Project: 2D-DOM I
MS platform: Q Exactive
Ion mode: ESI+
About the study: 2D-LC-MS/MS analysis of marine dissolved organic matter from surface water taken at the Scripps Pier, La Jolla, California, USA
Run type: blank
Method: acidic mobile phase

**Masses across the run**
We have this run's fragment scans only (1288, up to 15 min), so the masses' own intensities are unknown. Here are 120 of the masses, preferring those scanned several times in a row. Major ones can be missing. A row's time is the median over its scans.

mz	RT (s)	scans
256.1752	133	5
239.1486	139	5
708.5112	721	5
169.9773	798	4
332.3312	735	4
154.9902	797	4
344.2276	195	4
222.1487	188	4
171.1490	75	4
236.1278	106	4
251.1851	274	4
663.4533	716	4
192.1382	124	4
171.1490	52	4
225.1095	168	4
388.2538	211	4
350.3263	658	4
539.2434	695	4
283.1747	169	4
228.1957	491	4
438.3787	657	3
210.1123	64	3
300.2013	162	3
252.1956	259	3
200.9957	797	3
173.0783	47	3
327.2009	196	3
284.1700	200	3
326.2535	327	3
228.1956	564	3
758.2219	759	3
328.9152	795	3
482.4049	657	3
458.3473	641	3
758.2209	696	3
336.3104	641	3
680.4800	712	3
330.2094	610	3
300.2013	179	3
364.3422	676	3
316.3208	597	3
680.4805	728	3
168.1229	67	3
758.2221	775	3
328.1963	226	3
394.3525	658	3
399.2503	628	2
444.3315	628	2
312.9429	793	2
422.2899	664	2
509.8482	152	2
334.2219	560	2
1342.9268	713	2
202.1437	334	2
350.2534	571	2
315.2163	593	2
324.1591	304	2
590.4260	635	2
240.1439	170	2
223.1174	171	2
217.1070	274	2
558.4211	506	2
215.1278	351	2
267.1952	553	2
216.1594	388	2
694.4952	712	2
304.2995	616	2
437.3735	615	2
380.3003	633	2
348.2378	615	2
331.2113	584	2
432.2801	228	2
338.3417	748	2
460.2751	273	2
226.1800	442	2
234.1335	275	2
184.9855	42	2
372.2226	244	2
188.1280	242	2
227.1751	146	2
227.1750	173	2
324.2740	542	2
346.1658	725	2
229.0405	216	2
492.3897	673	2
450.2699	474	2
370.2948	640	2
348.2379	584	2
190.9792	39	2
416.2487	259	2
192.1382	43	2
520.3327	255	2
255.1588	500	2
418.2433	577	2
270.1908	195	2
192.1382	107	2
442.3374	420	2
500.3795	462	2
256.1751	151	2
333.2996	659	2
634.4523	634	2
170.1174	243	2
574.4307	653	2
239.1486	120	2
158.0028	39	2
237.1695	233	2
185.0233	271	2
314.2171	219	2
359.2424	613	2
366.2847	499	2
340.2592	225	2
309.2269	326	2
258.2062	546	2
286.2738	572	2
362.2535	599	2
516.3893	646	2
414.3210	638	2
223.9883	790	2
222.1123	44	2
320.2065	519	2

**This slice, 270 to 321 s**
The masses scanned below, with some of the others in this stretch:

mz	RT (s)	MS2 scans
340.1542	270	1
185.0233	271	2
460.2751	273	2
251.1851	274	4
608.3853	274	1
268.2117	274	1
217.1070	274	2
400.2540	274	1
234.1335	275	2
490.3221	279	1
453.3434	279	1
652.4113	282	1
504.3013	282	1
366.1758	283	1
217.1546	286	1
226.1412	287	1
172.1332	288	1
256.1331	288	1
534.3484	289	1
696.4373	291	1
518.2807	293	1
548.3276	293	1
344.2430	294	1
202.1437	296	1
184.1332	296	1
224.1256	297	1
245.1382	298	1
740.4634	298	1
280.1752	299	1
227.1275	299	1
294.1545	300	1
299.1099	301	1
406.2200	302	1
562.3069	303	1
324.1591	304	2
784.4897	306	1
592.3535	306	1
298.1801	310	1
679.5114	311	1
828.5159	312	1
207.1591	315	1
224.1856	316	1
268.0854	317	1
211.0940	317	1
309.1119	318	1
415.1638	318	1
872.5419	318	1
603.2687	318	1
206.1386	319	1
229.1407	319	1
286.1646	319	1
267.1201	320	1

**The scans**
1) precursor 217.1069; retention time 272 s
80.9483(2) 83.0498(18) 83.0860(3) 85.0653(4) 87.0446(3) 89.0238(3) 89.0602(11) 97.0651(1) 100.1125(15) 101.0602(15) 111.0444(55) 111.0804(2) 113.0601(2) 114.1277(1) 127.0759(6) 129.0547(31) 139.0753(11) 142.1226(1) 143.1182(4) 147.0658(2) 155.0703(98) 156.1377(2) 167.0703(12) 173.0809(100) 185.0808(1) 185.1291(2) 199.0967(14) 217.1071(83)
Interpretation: Ion formula C10H17O5+; adduct and structure open.
Peak assignments:
  217.1071 C10H17O5+ (precursor)
  199.0967 C10H15O4+ loss of H2O
  173.0809 C8H13O4+ loss of C2H4O
  167.0703 C9H11O3+
  155.0703 C8H11O3+ loss of C2H6O2
  139.0753 C8H11O2+ loss of C2H6O3
  129.0547 C6H9O3+ loss of C4H8O2
  127.0759 C7H11O2+ loss of C3H6O3
  111.0444 C6H7O2+ loss of C4H10O3
  101.0602 C5H9O2+ loss of C5H8O3
  89.0602 C4H9O2+ loss of C6H8O3
  83.0498 C5H7O+ loss of C5H10O4

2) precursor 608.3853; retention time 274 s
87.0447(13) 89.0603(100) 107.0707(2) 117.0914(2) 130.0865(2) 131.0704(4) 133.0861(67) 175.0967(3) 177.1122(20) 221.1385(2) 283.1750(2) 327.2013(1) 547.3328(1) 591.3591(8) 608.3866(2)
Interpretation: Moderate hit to HO-PEG13-OH, OCCOCCOCCOCCOCCOCCOCCOCCOCCOCCOCCOCCOCCO; C26H54O14 as [M+NH4]+. The formula is firmer than the structure.
Peak assignments:
  608.3866 C26H58NO14+ (precursor)
  221.1385 C10H21O5+
  177.1122 C8H17O4+
  133.0861 C6H13O3+
  117.0914 C6H13O2+
  89.0603 C4H9O2+
  87.0447 C4H7O2+

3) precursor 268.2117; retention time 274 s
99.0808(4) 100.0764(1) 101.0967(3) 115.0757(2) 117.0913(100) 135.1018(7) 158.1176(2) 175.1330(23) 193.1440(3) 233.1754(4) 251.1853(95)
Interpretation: Ion C12H30NO5+, likely [M+NH4]+ of C12H26O5; structure open.
Chance of each structure for C12H26O5 [M+NH4]+:
  3-[3-[3-(3-hydroxypropoxy)propoxy]propoxy]propan-1-ol, OCCCOCCCOCCCOCCCO: 0.22
  CC(O)COCC(C)OC(C)COCC(C)O: 0.10
  CC(O)COC(C)COCC(C)OCC(C)O: 0.03
  something else: 0.65
Peak assignments:
  251.1853 C12H27O5+ loss of NH3
  233.1754 C12H25O4+ loss of H2O + NH3
  175.1330 C9H19O3+
  135.1018 C6H15O3+ loss of C6H15NO2
  117.0913 C6H13O2+
  99.0808 C6H11O+

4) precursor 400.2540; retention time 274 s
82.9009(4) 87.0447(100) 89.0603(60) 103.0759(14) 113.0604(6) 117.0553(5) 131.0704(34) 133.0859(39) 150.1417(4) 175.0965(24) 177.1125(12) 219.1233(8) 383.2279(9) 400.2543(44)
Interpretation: Ion C17H38NO9+, likely [M+NH4]+ of C17H34O9; structure open.
Peak assignments:
  400.2543 C17H38NO9+ (precursor)
  383.2279 C17H35O9+ loss of NH3
  219.1233 C10H19O5+
  177.1125 C8H17O4+
  175.0965 C8H15O4+
  133.0859 C6H13O3+
  131.0704 C6H11O3+
  117.0553 C5H9O3+
  113.0604 C6H9O2+
  103.0759 C5H11O2+
  89.0603 C4H9O2+
  87.0447 C4H7O2+

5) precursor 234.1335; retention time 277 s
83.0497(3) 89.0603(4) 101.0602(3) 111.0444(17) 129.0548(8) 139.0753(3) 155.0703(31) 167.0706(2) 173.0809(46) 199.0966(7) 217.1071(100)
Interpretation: Ion formula C10H20NO5+; adduct and structure open.
Peak assignments:
  217.1071 C10H17O5+ loss of NH3
  199.0966 C10H15O4+ loss of H2O + NH3
  173.0809 C8H13O4+ loss of C2H7NO
  155.0703 C8H11O3+
  129.0548 C6H9O3+ loss of C4H11NO2
  111.0444 C6H7O2+

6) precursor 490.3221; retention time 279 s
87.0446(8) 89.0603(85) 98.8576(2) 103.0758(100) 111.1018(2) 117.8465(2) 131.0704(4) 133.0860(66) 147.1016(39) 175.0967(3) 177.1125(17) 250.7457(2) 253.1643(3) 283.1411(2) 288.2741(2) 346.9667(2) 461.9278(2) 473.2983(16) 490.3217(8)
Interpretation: Likely COCCOCCOCCOCCOCCOCCOCCOCCOCCOCCO (C21H44O11, [M+NH4]+). Likely class: Organooxygen compounds.
Chance of each structure for C21H44O11 [M+NH4]+:
  COCCOCCOCCOCCOCCOCCOCCOCCOCCOCCO: 0.75
  something else: 0.25
Peak assignments:
  490.3217 C21H48NO11+ (precursor)
  177.1125 C8H17O4+
  147.1016 C7H15O3+ from *CCOCCOCCOC
  133.0860 C6H13O3+
  103.0758 C5H11O2+ from *CCOCCOC
  89.0603 C4H9O2+
  87.0446 C4H7O2+

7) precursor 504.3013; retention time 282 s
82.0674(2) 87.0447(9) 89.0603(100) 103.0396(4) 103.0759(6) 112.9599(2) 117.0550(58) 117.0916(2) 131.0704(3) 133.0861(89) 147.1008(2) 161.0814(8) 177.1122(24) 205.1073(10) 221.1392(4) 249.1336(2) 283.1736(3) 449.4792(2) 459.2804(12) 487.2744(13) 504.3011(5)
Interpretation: Ion C21H46NO12+, likely [M+NH4]+ of C21H42O12; structure open.
Chance of each structure for C21H42O12 [M+NH4]+:
  O=C(O)CCOCCOCCOCCOCCOCCOCCOCCOCCOCCO: 0.15
  COC(=O)COCCOCCOCCOCCOCCOCCOCCOCCOCCO: 0.07
  something else: 0.78
Peak assignments:
  504.3011 C21H46NO12+ (precursor)
  487.2744 C21H43O12+ loss of NH3
  459.2804 C20H43O11+ loss of CH3NO
  205.1073 C9H17O5+
  177.1122 C8H17O4+
  161.0814 C7H13O4+
  133.0861 C6H13O3+
  117.0550 C5H9O3+
  103.0759 C5H11O2+
  103.0396 C4H7O3+
  89.0603 C4H9O2+
  87.0447 C4H7O2+

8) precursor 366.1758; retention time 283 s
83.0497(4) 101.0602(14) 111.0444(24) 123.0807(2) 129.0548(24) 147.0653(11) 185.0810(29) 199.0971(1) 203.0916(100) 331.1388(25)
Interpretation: Ion formula C15H28NO9+; adduct and structure open.
Peak assignments:
  331.1388 C15H23O8+ loss of H2O + NH3
  203.0916 C9H15O5+ loss of C6H13NO4
  185.0810 C9H13O4+ loss of C6H15NO5
  147.0653 C6H11O4+
  129.0548 C6H9O3+
  111.0444 C6H7O2+
  101.0602 C5H9O2+
  83.0497 C5H7O+

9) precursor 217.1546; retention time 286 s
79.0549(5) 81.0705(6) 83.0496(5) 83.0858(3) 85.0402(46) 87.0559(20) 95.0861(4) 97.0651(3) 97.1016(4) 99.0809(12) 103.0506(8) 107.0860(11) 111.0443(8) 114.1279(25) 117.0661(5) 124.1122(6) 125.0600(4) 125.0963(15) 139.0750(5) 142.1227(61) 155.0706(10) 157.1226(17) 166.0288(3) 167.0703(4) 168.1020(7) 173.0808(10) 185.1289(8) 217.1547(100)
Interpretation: Best ion formula, uncertain: C10H21N2O3+.
Peak assignments:
  217.1547 C10H21N2O3+ (precursor)
  185.1289 C9H17N2O2+ loss of CH4O
  168.1020 C9H14NO2+
  157.1226 C9H17O2+ loss of CH4N2O
  142.1227 C8H16NO+ loss of C2H5NO2
  139.0750 C8H11O2+
  125.0963 C8H13O+ loss of C2H8N2O2
  125.0600 C7H9O2+
  124.1122 C8H14N+ loss of C2H7NO3
  117.0661 C4H9N2O2+ loss of C6H12O
  114.1279 C7H16N+ loss of C3H5NO3
  111.0443 C6H7O2+
  107.0860 C8H11+
  103.0506 C3H7N2O2+ loss of C7H14O
  99.0809 C6H11O+ loss of C4H10N2O2
  97.1016 C7H13+ loss of C3H8N2O3
  97.0651 C6H9O+ loss of C4H12N2O2
  95.0861 C7H11+ loss of C3H10N2O3
  87.0559 C3H7N2O+ loss of C7H14O2
  85.0402 C3H5N2O+ loss of C7H16O2
  83.0858 C6H11+ loss of C4H10N2O3
  83.0496 C5H7O+ loss of C5H14N2O2
  81.0705 C6H9+ loss of C4H12N2O3
  79.0549 C6H7+

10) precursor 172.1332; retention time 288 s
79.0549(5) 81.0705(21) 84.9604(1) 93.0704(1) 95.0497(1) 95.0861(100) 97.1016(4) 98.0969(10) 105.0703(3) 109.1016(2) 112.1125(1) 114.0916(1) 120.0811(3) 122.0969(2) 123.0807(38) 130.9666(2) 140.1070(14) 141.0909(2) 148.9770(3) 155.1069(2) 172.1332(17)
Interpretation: Ion formula C9H18NO2+; adduct and structure open.
Peak assignments:
  172.1332 C9H18NO2+ (precursor)
  140.1070 C8H14NO+ loss of CH4O
  123.0807 C8H11O+
  98.0969 C6H12N+ loss of C3H6O2
  97.1016 C7H13+ loss of C2H5NO2
  95.0861 C7H11+ loss of C2H7NO2
  81.0705 C6H9+ loss of C3H9NO2
  79.0549 C6H7+

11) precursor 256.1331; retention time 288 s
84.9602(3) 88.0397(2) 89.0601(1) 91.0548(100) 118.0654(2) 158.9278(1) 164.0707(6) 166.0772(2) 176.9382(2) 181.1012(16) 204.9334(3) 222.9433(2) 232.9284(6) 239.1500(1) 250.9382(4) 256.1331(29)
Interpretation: Ion formula C16H18NO2+; adduct and structure open.
Peak assignments:
  256.1331 C16H18NO2+ (precursor)
  181.1012 C14H13+ loss of C2H5NO2
  164.0707 C9H10NO2+ loss of C7H8
  91.0548 C7H7+ loss of C9H11NO2

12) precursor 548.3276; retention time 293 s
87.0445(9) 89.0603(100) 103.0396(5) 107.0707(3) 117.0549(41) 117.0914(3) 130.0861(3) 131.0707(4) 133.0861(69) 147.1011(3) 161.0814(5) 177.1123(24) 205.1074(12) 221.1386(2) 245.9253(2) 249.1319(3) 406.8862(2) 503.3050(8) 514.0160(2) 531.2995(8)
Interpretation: Ion C23H50NO13+, likely [M+NH4]+ of C23H46O13; structure open. Likely class: Carboxylic acids and derivatives.
Chance of each structure for C23H46O13 [M+NH4]+:
  O=C(O)CCOCCOCCOCCOCCOCCOCCOCCOCCOCCOCCO: 0.20
  COC(=O)COCCOCCOCCOCCOCCOCCOCCOCCOCCOCCO: 0.12
  O=COCCOCCOCCOCCOCCOCCOCCOCCOCCOCCOCCO (in silico): 0.11
  something else: 0.57
Peak assignments:
  205.1074 C9H17O5+
  177.1123 C8H17O4+
  161.0814 C7H13O4+
  133.0861 C6H13O3+
  131.0707 C6H11O3+
  117.0549 C5H9O3+
  103.0396 C4H7O3+
  89.0603 C4H9O2+
  87.0445 C4H7O2+

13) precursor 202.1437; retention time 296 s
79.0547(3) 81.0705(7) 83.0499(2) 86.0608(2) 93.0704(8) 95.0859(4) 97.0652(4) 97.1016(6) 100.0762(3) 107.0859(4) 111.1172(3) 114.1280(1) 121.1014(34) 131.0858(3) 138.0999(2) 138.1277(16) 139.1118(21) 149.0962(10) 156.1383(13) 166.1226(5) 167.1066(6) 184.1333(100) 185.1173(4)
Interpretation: [M+H]+ of C10H19NO3; best candidate, uncertain: 10-amino-10-oxodecanoic acid, NC(=O)CCCCCCCCC(=O)O.
Chance of each structure for C10H19NO3 [M+H]+:
  10-amino-10-oxodecanoic acid, NC(=O)CCCCCCCCC(=O)O: 0.62
  8-amino-3,6-dimethyl-8-oxooctanoic acid, CC(CCC(C)CC(=O)O)CC(N)=O: 0.08
  something else: 0.30
Peak assignments:
  185.1173 C10H17O3+ loss of NH3
  184.1333 C10H18NO2+ loss of H2O
  167.1066 C10H15O2+ loss of H2O + NH3
  166.1226 C10H16NO+ loss of 2 H2O
  156.1383 C9H18NO+ loss of CH2O2
  149.0962 C10H13O+ loss of 2 H2O + NH3
  139.1118 C9H15O+ loss of CH5NO2
  138.1277 C9H16N+ loss of CH2O2 + H2O
  121.1014 C9H13+
  107.0859 C8H11+
  97.1016 C7H13+ loss of C3H7NO3
  93.0704 C7H9+
  81.0705 C6H9+ loss of C4H11NO3

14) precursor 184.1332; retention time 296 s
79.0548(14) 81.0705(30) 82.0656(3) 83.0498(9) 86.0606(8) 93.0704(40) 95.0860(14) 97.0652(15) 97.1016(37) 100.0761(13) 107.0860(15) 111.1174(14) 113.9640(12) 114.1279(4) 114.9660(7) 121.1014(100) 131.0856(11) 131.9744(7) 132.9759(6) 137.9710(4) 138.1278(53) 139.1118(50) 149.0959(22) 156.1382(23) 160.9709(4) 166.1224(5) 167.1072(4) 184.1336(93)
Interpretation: Comes out with scan 13, and the two masses fit one molecule, C10H19NO3, as [M+H]+ there and [M+H-H2O]+ here. The ion is then C10H18NO2+.
Peak assignments:
  184.1336 C10H18NO2+ (precursor)
  167.1072 C10H15O2+ loss of NH3
  166.1224 C10H16NO+ loss of H2O
  156.1382 C9H18NO+ loss of CO
  149.0959 C10H13O+ loss of H2O + NH3
  139.1118 C9H15O+ loss of CH3NO
  138.1278 C9H16N+ loss of CH2O2
  131.0856 C10H11+ loss of 2 H2O + NH3
  121.1014 C9H13+ loss of CH5NO2
  111.1174 C8H15+ loss of C2H3NO2
  107.0860 C8H11+ loss of C2H7NO2
  97.1016 C7H13+ loss of C3H5NO2
  97.0652 C6H9O+ loss of C4H9NO
  95.0860 C7H11+ loss of C3H7NO2
  93.0704 C7H9+ loss of C3H9NO2
  83.0498 C5H7O+ loss of C5H11NO
  82.0656 C5H8N+ loss of C5H10O2
  81.0705 C6H9+ loss of C4H9NO2
  79.0548 C6H7+ loss of C4H11NO2

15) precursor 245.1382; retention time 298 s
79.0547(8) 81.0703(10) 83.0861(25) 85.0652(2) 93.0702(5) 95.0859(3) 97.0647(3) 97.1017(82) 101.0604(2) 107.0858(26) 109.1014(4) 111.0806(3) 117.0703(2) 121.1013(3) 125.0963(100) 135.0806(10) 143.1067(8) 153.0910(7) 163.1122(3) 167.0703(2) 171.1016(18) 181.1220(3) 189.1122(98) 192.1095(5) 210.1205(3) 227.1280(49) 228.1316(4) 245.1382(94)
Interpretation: Ion formula C12H21O5+; adduct and structure open.
Peak assignments:
  245.1382 C12H21O5+ (precursor)
  227.1280 C12H19O4+ loss of H2O
  189.1122 C9H17O4+ loss of C3H4O
  171.1016 C9H15O3+ loss of C3H6O2
  153.0910 C9H13O2+ loss of C3H8O3
  143.1067 C8H15O2+ loss of C4H6O3
  135.0806 C9H11O+
  125.0963 C8H13O+ loss of C4H8O4
  107.0858 C8H11+ loss of C4H10O5
  97.1017 C7H13+ loss of C5H8O5
  93.0702 C7H9+ loss of C5H12O5
  83.0861 C6H11+ loss of C6H10O5
  81.0703 C6H9+ loss of C6H12O5
  79.0547 C6H7+ loss of C6H14O5

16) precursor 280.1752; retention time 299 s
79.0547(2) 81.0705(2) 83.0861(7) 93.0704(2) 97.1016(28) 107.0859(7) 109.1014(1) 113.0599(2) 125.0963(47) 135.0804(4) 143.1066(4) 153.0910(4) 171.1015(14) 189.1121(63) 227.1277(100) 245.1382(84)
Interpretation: Ion C12H26NO6+, likely [M+NH4]+ of C12H22O6; structure open.
Peak assignments:
  245.1382 C12H21O5+ loss of H2O + NH3
  227.1277 C12H19O4+ loss of 2 H2O + NH3
  189.1121 C9H17O4+ loss of C3H9NO2
  171.1015 C9H15O3+
  153.0910 C9H13O2+
  135.0804 C9H11O+
  125.0963 C8H13O+
  107.0859 C8H11+
  97.1016 C7H13+ loss of C5H13NO6
  83.0861 C6H11+ loss of C6H15NO6

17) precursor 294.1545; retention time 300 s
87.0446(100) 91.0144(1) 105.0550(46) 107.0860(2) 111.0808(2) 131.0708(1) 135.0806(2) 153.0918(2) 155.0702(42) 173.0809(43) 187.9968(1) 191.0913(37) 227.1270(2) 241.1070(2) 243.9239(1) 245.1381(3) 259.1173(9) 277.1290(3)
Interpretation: [M+NH4]+ of C12H20O7; best candidate, uncertain: 3R-[3R-(3R-Hydroxybutyryloxy)-butyryloxy)buteric acid, CC(O)CC(=O)OC(C)CC(=O)OC(C)CC(=O)O.
Chance of each structure for C12H20O7 [M+NH4]+:
  3R-[3R-(3R-Hydroxybutyryloxy)-butyryloxy)buteric acid, CC(O)CC(=O)OC(C)CC(=O)OC(C)CC(=O)O: 0.70
  something else: 0.30
Peak assignments:
  259.1173 C12H19O6+ loss of H2O + NH3
  191.0913 C8H15O5+ loss of C4H9NO2
  173.0809 C8H13O4+ loss of C4H11NO3
  155.0702 C8H11O3+
  105.0550 C4H9O3+ loss of C8H15NO4
  87.0446 C4H7O2+

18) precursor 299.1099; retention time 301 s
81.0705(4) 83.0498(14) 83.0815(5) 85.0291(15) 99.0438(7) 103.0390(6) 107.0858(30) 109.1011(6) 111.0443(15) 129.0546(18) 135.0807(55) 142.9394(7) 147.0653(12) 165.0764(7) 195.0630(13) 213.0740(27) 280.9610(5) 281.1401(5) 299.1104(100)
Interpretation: Comes out with scan 17, and together they fit one molecule, C12H20O7, as [M+NH4]+ there and [M+Na]+ here. The ion is then C12H20NaO7+.
Chance of each structure for C12H20O7 [M+Na]+:
  3R-[3R-(3R-Hydroxybutyryloxy)-butyryloxy)buteric acid, CC(O)CC(=O)OC(C)CC(=O)OC(C)CC(=O)O: 0.49
  something else: 0.51
Peak assignments:
  299.1104 C12H20NaO7+ (precursor)
  213.0740 C8H14NaO5+ loss of C4H6O2
  195.0630 C8H12NaO4+ loss of C4H8O3
  165.0764 C6H13O5+ loss of C6H7NaO2
  147.0653 C6H11O4+ loss of C6H9NaO3
  135.0807 C9H11O+
  129.0546 C6H9O3+ loss of C6H11NaO4
  111.0443 C6H7O2+ loss of C6H13NaO5
  109.1011 C8H13+ loss of C4H7NaO7
  107.0858 C8H11+ loss of C4H9NaO7
  103.0390 C4H7O3+ loss of C8H13NaO4
  99.0438 C5H7O2+
  85.0291 C4H5O2+
  83.0498 C5H7O+
  81.0705 C6H9+

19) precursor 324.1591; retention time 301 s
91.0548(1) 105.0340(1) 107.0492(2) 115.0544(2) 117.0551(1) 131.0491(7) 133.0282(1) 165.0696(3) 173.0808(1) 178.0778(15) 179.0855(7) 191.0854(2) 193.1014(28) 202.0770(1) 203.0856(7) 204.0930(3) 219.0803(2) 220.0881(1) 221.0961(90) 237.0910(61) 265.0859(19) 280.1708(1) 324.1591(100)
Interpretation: Ion formula C20H22NO3+; adduct and structure open.
Peak assignments:
  324.1591 C20H22NO3+ (precursor)
  265.0859 C17H13O3+ loss of C3H9N
  237.0910 C16H13O2+ loss of C4H9NO
  221.0961 C16H13O+ loss of C4H9NO2
  203.0856 C16H11+ loss of C4H11NO3
  193.1014 C15H13+ loss of C5H9NO3
  179.0855 C14H11+ loss of C6H11NO3
  178.0778 C14H10+•
  131.0491 C9H7O+ loss of C11H15NO2

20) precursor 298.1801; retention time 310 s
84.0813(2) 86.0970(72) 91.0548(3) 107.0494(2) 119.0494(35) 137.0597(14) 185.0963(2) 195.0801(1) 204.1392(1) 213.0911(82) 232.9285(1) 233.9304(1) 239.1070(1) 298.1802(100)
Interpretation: Ion C19H24NO2+, likely [M+H]+ of C19H23NO2; structure open.
Peak assignments:
  298.1802 C19H24NO2+ (precursor)
  213.0911 C14H13O2+ loss of C5H11N
  137.0597 C8H9O2+ loss of C11H15N
  119.0494 C8H7O+ loss of C11H17NO
  91.0548 C7H7+
  86.0970 C5H12N+

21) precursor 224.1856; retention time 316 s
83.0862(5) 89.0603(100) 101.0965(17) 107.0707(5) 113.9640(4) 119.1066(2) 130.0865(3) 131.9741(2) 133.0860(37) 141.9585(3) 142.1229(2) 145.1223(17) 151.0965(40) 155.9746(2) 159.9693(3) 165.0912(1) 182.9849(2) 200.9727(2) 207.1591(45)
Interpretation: Best structure, with high confidence: Triethylene glycol monobutyl ether, CCCCOCCOCCOCCO (C10H22O4, [M+NH4]+). Likely class: Organooxygen compounds.
Chance of each structure for C10H22O4 [M+NH4]+:
  Triethylene glycol monobutyl ether, CCCCOCCOCCOCCO: 0.98
  something else: 0.02
Peak assignments:
  207.1591 C10H23O4+ loss of NH3
  151.0965 C6H15O4+ from *OCCOCCOCCO
  145.1223 C8H17O2+ from *CCOCCOCCCC
  107.0707 C4H11O3+ from *OCCOCCO
  101.0965 C6H13O+ from *CCOCCCC
  89.0603 C4H9O2+ from *CCOCCO
  83.0862 C6H11+

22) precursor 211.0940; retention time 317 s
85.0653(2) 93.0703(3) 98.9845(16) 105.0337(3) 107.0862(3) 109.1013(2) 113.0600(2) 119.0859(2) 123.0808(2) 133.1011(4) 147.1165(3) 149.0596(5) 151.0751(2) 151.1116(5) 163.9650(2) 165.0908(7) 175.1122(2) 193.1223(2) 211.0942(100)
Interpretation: Likely Azelaic acid, O=C(O)CCCCCCCC(=O)O (C9H16O4, [M+Na]+). This ion alone may not settle the call.
Peak assignments:
  211.0942 C9H16NaO4+ (precursor)
  151.0751 C9H11O2+
  123.0808 C8H11O+
  119.0859 C9H11+
  113.0600 C6H9O2+ loss of C3H7NaO2
  109.1013 C8H13+ loss of CH3NaO4
  107.0862 C8H11+
  105.0337 C7H5O+
  93.0703 C7H9+
  85.0653 C5H9O+ loss of C4H7NaO3

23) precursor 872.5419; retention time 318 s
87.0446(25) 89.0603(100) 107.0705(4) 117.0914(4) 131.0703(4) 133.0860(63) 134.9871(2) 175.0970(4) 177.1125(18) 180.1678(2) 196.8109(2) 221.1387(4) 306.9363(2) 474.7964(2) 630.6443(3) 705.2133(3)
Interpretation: Likely OCCOCCOCCOCCOCCOCCOCCOCCOCCOCCOCCOCCOCCOCCOCCOCCOCCOCCOCCO (C38H78O20, [M+NH4]+).
Chance of each structure for C38H78O20 [M+NH4]+:
  OCCOCCOCCOCCOCCOCCOCCOCCOCCOCCOCCOCCOCCOCCOCCOCCOCCOCCOCCO: 0.73
  something else: 0.27
Peak assignments:
  177.1125 C8H17O4+ from *CCOCCOCCOCCO
  175.0970 C8H15O4+
  133.0860 C6H13O3+ from *CCOCCOCCO
  117.0914 C6H13O2+
  107.0705 C4H11O3+ from *OCCOCCO
  89.0603 C4H9O2+ from *CCOCCO
  87.0446 C4H7O2+

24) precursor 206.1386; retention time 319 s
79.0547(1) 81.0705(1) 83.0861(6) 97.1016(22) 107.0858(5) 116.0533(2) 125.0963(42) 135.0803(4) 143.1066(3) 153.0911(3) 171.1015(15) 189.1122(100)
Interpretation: Comes out with scan 22, and the two masses fit one molecule, C9H16O4, as [M+Na]+ there and [M+NH4]+ here. Likely Azelaic acid, O=C(O)CCCCCCCC(=O)O (C9H16O4, [M+NH4]+).
Chance of each structure for C9H16O4 [M+NH4]+:
  Azelaic acid, O=C(O)CCCCCCCC(=O)O: 0.90
  something else: 0.10
Peak assignments:
  189.1122 C9H17O4+ loss of NH3
  171.1015 C9H15O3+ loss of H2O + NH3
  125.0963 C8H13O+
  107.0858 C8H11+
  97.1016 C7H13+ loss of C2H7NO4
  83.0861 C6H11+ loss of C3H9NO4

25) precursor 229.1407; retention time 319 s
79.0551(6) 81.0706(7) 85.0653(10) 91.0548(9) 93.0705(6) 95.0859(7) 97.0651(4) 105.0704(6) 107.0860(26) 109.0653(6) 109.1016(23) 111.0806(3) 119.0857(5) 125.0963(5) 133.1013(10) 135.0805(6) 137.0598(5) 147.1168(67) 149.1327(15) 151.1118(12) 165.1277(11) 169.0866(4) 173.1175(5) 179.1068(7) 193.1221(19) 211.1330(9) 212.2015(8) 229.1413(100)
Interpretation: Elutes with scan 21, and together they fit one molecule, C10H22O4, as [M+NH4]+ there and [M+Na]+ here. The ion is then C10H22NaO4+.

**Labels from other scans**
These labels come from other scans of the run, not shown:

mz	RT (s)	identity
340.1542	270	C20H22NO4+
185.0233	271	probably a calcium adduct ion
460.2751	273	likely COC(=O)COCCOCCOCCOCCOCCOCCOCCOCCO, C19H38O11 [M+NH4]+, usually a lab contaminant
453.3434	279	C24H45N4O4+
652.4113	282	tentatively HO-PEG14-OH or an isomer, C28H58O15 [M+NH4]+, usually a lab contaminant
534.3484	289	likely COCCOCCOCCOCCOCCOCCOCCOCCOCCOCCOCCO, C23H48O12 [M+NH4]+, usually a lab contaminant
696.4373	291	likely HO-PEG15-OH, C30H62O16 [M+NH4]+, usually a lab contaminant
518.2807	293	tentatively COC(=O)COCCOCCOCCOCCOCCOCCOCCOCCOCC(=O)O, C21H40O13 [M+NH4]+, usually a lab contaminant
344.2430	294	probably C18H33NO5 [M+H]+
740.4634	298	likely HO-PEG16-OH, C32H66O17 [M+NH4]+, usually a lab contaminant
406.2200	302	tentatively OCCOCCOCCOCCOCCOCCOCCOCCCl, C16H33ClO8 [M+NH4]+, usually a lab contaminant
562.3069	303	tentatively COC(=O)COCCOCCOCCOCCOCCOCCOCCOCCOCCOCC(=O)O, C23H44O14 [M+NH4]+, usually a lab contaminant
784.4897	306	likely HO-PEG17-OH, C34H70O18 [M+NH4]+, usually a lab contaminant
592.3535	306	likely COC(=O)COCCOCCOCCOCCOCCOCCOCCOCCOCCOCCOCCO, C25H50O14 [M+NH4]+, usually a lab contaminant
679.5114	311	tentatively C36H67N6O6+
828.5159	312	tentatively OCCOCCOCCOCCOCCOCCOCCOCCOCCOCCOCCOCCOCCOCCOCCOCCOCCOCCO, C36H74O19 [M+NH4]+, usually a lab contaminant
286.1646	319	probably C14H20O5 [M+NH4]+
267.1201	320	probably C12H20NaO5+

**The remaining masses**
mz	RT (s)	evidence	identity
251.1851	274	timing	probably [M+H]+ of the molecule that gives 268.2117 (C12H26O5)
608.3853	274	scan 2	tentatively HO-PEG13-OH or an isomer, C26H54O14 [M+NH4]+, usually a lab contaminant
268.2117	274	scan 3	probably C12H26O5 [M+NH4]+
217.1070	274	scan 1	C10H17O5+
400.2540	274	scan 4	probably C17H34O9 [M+NH4]+
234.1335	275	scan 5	C10H20NO5+
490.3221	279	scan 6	likely COCCOCCOCCOCCOCCOCCOCCOCCOCCOCCO, C21H44O11 [M+NH4]+, usually a lab contaminant
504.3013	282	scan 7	probably C21H42O12 [M+NH4]+, in a PEG-type series, so probably a contaminant
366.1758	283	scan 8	C15H28NO9+
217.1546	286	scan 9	tentatively C10H21N2O3+
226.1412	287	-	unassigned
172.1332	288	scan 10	C9H18NO2+
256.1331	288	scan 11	C16H18NO2+
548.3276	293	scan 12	probably C23H46O13 [M+NH4]+, in a PEG-type series, so probably a contaminant
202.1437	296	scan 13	tentatively 10-amino-10-oxodecanoic acid, C10H19NO3 [M+H]+
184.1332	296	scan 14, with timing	probably [M+H-H2O]+ of the molecule that gives 202.1437 (tentatively 10-amino-10-oxodecanoic acid)
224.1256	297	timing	probably [M+Na]+ of the molecule that gives 202.1437 (tentatively 10-amino-10-oxodecanoic acid)
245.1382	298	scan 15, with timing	probably [M+H-H2O]+ of the molecule that gives 280.1752 (C12H22O6)
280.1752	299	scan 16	probably C12H22O6 [M+NH4]+
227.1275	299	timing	probably [M+H-2H2O]+ of the molecule that gives 280.1752 (C12H22O6)
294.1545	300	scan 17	tentatively 3R-[3R-(3R-Hydroxybutyryloxy)-butyryloxy)buteric acid, C12H20O7 [M+NH4]+
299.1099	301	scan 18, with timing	probably [M+Na]+ of the molecule that gives 294.1545 (C12H20O7)
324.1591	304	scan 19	C20H22NO3+
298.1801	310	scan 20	probably C19H23NO2 [M+H]+
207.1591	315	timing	probably [M+H]+ of the molecule that gives 224.1856 (Triethylene glycol monobutyl ether), usually a lab contaminant
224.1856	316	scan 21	Triethylene glycol monobutyl ether, C10H22O4 [M+NH4]+, usually a lab contaminant
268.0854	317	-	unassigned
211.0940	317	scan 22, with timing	probably [M+Na]+ of the molecule that gives 206.1386 (likely Azelaic acid)
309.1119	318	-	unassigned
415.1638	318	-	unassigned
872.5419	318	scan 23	likely OCCOCCOCCOCCOCCOCCOCCOCCOCCOCCOCCOCCOCCOCCOCCOCCOCCOCCOCCO, C38H78O20 [M+NH4]+, usually a lab contaminant
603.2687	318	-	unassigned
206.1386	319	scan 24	likely Azelaic acid, C9H16O4 [M+NH4]+
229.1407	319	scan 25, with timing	probably [M+Na]+ of the molecule that gives 224.1856 (Triethylene glycol monobutyl ether), usually a lab contaminant

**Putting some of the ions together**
- At 274 s, 2 masses probably come from one molecule, C12H26O5: 268.2117 [M+NH4]+ and 251.1851 [M+H]+.
- At 296 s, 3 masses probably come from one molecule, tentatively 10-amino-10-oxodecanoic acid (C10H19NO3): 202.1437 [M+H]+, 224.1256 [M+Na]+ and 184.1332 [M+H-H2O]+.
- At 299 s, 3 masses probably come from one molecule, C12H22O6: 280.1752 [M+NH4]+, 245.1382 [M+H-H2O]+ and 227.1275 [M+H-2H2O]+.
- At 300 s, 2 masses probably come from one molecule, tentatively 3R-[3R-(3R-Hydroxybutyryloxy)-butyryloxy)buteric acid (C12H20O7): 294.1545 [M+NH4]+ and 299.1099 [M+Na]+.
- At 316 s, 3 masses probably come from one molecule, Triethylene glycol monobutyl ether (C10H22O4), usually a lab contaminant: 224.1856 [M+NH4]+, 207.1591 [M+H]+ and 229.1407 [M+Na]+.
- At 319 s, 2 masses probably come from one molecule, likely Azelaic acid (C9H16O4): 206.1386 [M+NH4]+ and 211.0940 [M+Na]+.